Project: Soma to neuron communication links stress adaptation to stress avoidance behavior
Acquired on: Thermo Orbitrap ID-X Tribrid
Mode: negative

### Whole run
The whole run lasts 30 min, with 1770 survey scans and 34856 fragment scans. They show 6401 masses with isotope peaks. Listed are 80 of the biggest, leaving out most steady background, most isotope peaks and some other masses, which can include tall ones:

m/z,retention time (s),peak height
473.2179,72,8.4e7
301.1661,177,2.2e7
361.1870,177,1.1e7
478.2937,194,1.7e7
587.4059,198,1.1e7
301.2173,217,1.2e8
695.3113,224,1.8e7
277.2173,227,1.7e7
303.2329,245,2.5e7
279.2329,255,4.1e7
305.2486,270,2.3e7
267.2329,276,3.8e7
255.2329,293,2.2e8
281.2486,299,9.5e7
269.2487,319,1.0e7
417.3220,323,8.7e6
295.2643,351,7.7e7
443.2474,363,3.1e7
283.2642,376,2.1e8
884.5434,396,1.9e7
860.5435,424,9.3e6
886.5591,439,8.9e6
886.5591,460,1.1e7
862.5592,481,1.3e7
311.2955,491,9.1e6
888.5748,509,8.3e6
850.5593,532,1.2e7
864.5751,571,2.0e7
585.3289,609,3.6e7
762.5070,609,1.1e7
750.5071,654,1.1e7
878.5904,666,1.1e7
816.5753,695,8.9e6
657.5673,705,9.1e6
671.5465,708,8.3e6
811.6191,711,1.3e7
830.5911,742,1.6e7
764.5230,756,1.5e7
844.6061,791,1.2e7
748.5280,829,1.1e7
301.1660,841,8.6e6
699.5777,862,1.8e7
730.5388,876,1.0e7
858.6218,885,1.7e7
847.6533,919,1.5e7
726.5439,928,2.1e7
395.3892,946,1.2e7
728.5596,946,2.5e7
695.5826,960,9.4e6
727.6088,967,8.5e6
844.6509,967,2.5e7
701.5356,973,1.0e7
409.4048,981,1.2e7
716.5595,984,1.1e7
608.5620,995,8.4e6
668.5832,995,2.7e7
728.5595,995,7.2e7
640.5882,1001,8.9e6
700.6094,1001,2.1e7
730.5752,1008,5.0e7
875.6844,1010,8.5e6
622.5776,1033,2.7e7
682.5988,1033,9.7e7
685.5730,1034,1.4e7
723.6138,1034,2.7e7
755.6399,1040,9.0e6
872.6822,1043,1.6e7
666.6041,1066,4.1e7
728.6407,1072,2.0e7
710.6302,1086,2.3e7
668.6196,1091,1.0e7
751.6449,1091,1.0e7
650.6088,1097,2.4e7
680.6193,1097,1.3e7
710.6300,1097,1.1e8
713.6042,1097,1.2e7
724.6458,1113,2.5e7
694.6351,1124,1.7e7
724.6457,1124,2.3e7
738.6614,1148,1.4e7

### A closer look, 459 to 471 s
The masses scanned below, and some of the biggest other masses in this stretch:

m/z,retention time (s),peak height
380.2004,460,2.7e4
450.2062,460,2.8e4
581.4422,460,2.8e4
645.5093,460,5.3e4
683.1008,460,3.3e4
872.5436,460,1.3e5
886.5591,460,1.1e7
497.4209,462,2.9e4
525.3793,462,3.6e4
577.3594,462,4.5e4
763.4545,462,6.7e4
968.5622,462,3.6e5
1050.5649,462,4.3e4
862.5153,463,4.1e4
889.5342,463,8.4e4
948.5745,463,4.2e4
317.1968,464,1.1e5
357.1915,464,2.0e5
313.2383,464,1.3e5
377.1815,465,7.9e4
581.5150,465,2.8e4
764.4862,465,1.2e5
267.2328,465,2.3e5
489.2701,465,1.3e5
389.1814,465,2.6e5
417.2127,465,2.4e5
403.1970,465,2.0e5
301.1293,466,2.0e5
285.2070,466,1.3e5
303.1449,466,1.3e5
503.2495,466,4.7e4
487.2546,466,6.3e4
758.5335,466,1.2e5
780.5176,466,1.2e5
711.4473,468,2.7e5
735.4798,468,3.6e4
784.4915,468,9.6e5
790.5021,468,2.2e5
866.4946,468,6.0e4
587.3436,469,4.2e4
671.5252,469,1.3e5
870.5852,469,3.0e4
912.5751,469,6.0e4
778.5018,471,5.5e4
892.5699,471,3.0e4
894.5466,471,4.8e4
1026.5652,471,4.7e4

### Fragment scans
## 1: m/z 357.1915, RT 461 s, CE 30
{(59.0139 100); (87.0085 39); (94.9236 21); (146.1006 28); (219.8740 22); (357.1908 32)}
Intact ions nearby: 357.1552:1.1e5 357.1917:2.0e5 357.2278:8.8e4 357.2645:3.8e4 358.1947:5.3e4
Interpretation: Best ion formula, uncertain: C18H29O7-. The spectrum may be mixed.
Peak assignments:
59.0139 C2H3O2-
87.0085 C3H3O3-
357.1908 C18H29O7- precursor

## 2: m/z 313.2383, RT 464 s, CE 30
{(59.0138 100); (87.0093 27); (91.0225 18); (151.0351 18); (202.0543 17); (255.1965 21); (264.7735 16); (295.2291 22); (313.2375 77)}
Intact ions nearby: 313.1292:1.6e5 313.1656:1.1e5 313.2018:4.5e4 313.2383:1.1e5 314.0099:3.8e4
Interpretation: Best ion formula, uncertain: C18H33O4-. The spectrum may be mixed.
Peak assignments:
59.0138 C2H3O2-
87.0093 C3H3O3-
255.1965 C15H27O3- (loss of C3H6O)
313.2375 C18H33O4- precursor

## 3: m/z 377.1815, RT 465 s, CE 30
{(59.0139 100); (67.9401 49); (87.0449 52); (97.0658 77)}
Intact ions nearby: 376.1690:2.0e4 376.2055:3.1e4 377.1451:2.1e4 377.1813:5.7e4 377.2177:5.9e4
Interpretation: Best ion formula, uncertain: C17H29O9-. The spectrum may be mixed.
Peak assignments:
59.0139 C2H3O2-
87.0449 C4H7O2-
97.0658 C6H9O-

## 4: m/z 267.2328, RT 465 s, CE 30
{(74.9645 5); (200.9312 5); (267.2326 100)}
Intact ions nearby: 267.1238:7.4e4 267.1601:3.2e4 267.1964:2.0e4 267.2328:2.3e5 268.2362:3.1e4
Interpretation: The ion is C17H31O2-. This scan alone may not settle the call.

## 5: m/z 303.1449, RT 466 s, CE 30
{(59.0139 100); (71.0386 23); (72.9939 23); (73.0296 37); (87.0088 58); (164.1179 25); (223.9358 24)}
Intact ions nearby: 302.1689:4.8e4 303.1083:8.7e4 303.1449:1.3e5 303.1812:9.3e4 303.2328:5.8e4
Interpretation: Best ion formula, uncertain: C14H23O7-. The spectrum may be mixed.
Peak assignments:
59.0139 C2H3O2-
72.9939 C2HO3-
73.0296 C3H5O2-
87.0088 C3H3O3-

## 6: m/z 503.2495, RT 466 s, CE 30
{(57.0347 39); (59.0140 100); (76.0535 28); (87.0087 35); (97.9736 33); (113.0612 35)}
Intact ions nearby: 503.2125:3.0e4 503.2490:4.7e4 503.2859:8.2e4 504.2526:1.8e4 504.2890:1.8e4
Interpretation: Best ion formula, uncertain: C24H39O11-. This ion alone may not settle the call. The spectrum may be mixed.
Peak assignments:
57.0347 C3H5O-
59.0140 C2H3O2-
87.0087 C3H3O3-
113.0612 C6H9O2-

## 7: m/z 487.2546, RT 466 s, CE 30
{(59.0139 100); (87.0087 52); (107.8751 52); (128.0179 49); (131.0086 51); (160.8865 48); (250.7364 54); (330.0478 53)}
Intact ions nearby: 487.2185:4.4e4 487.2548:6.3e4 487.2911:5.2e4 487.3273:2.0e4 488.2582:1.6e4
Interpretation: Best ion formula, uncertain: C24H39O10-. This scan alone may not settle the call. Some main peaks are unassigned, so the spectrum may be mixed. The spectrum may be mixed.

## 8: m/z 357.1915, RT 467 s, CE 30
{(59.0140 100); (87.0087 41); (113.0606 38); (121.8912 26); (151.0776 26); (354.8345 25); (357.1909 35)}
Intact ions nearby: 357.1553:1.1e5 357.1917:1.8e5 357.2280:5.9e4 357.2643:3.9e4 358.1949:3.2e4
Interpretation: The ion is C18H29O7-.
Peak assignments:
59.0140 C2H3O2-
87.0087 C3H3O3-
113.0606 C6H9O2-
357.1909 C18H29O7- precursor

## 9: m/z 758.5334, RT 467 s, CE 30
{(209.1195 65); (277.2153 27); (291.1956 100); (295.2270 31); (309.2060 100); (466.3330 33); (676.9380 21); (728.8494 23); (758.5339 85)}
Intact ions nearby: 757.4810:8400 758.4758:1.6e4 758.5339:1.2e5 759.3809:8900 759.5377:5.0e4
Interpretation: The ion is C41H77NO9P-.

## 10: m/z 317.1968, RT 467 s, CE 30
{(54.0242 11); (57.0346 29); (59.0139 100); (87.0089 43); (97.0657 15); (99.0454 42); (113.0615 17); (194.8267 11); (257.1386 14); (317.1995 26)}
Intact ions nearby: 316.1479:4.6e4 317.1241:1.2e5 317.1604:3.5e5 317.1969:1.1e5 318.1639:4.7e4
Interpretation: The ion is C16H29O6-.
Peak assignments:
57.0346 C3H5O-
59.0139 C2H3O2-
87.0089 C3H3O3-
97.0657 C6H9O-
99.0454 C5H7O2-
113.0615 C6H9O2-
257.1386 C13H21O5- (loss of C3H8O)
317.1995 C16H29O6- precursor

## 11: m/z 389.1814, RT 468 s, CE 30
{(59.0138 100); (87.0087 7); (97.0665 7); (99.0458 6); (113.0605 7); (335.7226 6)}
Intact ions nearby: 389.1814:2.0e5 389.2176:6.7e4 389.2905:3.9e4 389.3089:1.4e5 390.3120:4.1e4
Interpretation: The ion is C18H29O9-.
Peak assignments:
59.0138 C2H3O2-
87.0087 C3H3O3-
97.0665 C6H9O-
99.0458 C5H7O2-
113.0605 C6H9O2-

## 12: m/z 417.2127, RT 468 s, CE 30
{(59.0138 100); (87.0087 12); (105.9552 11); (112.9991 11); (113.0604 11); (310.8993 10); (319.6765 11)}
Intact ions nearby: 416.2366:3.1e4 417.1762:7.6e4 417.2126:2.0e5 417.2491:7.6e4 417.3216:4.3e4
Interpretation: The ion is C20H33O9-.
Peak assignments:
59.0138 C2H3O2-
87.0087 C3H3O3-
113.0604 C6H9O2-

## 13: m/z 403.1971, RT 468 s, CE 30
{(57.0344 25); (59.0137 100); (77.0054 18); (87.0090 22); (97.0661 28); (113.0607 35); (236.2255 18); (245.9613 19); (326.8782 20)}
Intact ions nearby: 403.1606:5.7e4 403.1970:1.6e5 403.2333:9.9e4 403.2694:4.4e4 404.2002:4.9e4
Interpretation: The ion is C19H31O9-.
Peak assignments:
57.0344 C3H5O-
59.0137 C2H3O2-
87.0090 C3H3O3-
97.0661 C6H9O-
113.0607 C6H9O2-

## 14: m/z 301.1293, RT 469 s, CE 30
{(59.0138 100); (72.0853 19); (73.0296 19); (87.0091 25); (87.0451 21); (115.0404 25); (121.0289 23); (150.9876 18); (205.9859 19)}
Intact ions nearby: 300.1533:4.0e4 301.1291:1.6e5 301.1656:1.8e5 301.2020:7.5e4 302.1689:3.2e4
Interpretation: The ion is C14H21O7-.
Peak assignments:
59.0138 C2H3O2-
73.0296 C3H5O2-
87.0091 C3H3O3-
87.0451 C4H7O2-
115.0404 C5H7O3- (loss of C9H14O4)
121.0289 C7H5O2- (loss of C7H16O5)

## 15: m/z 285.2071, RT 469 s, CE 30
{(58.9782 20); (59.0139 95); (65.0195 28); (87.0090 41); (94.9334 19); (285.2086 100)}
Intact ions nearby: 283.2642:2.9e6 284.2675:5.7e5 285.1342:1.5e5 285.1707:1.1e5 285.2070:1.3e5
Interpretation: The ion is C16H29O4-.
Peak assignments:
59.0139 C2H3O2-
87.0090 C3H3O3- (loss of C13H26O)
285.2086 C16H29O4- precursor

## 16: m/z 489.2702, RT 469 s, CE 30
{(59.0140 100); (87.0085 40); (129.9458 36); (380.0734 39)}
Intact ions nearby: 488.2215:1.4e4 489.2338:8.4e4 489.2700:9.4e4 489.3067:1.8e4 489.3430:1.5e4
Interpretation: Best ion formula, uncertain: C24H41O10-. This ion alone may not settle the call. The spectrum may be mixed.
Peak assignments:
59.0140 C2H3O2-
87.0085 C3H3O3-

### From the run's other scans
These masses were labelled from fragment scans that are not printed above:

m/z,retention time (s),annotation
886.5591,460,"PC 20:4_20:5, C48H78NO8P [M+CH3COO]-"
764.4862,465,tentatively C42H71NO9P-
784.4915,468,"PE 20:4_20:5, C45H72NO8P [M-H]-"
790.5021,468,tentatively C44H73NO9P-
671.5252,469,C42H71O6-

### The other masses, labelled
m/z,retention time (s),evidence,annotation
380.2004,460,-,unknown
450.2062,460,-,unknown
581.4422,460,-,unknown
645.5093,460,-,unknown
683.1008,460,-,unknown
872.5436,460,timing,probably [M+HCOO]- of the molecule that gives 886.5591 (PC 20:4_20:5)
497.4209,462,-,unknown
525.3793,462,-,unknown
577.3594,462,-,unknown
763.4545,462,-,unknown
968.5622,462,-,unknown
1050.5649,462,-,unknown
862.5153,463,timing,probably [M+Cl]- of the molecule that gives 886.5591 (PC 20:4_20:5)
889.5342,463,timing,probably [M+NO3]- of the molecule that gives 886.5591 (PC 20:4_20:5)
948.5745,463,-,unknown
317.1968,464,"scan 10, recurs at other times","C16H29O6- (perhaps background, or a peak's tail)"
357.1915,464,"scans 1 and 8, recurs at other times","tentatively C18H29O7- (the spectrum may be mixed) (perhaps background, or a peak's tail)"
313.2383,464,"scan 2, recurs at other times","tentatively C18H33O4- (the spectrum may be mixed) (perhaps background, or a peak's tail)"
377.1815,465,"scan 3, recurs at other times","tentatively C17H29O9- (the spectrum may be mixed) (perhaps background, or a peak's tail)"
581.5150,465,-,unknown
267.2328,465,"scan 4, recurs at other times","probably C17H31O2- (perhaps background, or a peak's tail)"
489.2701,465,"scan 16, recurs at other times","tentatively C24H41O10- (the spectrum may be mixed) (perhaps background, or a peak's tail)"
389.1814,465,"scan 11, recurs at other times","C18H29O9- (perhaps background, or a peak's tail)"
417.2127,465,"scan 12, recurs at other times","C20H33O9- (perhaps background, or a peak's tail)"
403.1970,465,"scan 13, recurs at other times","C19H31O9- (perhaps background, or a peak's tail)"
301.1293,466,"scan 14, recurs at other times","C14H21O7- (perhaps background, or a peak's tail)"
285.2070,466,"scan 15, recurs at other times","C16H29O4- (perhaps background, or a peak's tail)"
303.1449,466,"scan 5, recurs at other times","tentatively C14H23O7- (the spectrum may be mixed) (perhaps background, or a peak's tail)"
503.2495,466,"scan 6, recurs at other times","tentatively C24H39O11- (the spectrum may be mixed) (perhaps background, or a peak's tail)"
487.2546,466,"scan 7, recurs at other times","tentatively C24H39O10- (the spectrum may be mixed) (perhaps background, or a peak's tail)"
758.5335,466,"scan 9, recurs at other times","probably C41H77NO9P- (perhaps background, or a peak's tail)"
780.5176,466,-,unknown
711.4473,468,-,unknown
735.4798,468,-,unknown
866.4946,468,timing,probably [M-H+CH3COONa]- of the molecule that gives 784.4915 (PE 20:4_20:5)
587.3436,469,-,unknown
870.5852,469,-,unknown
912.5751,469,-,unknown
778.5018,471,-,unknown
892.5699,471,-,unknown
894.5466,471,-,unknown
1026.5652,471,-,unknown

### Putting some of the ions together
- At 460 s, 4 masses probably come from one molecule, PC 20:4_20:5 (C48H78NO8P): 886.5591 [M+CH3COO]-, 872.5436 [M+HCOO]-, 862.5153 [M+Cl]- and 889.5342 [M+NO3]-.
- At 468 s, 2 masses probably come from one molecule, PE 20:4_20:5 (C45H72NO8P): 784.4915 [M-H]- and 866.4946 [M-H+CH3COONa]-.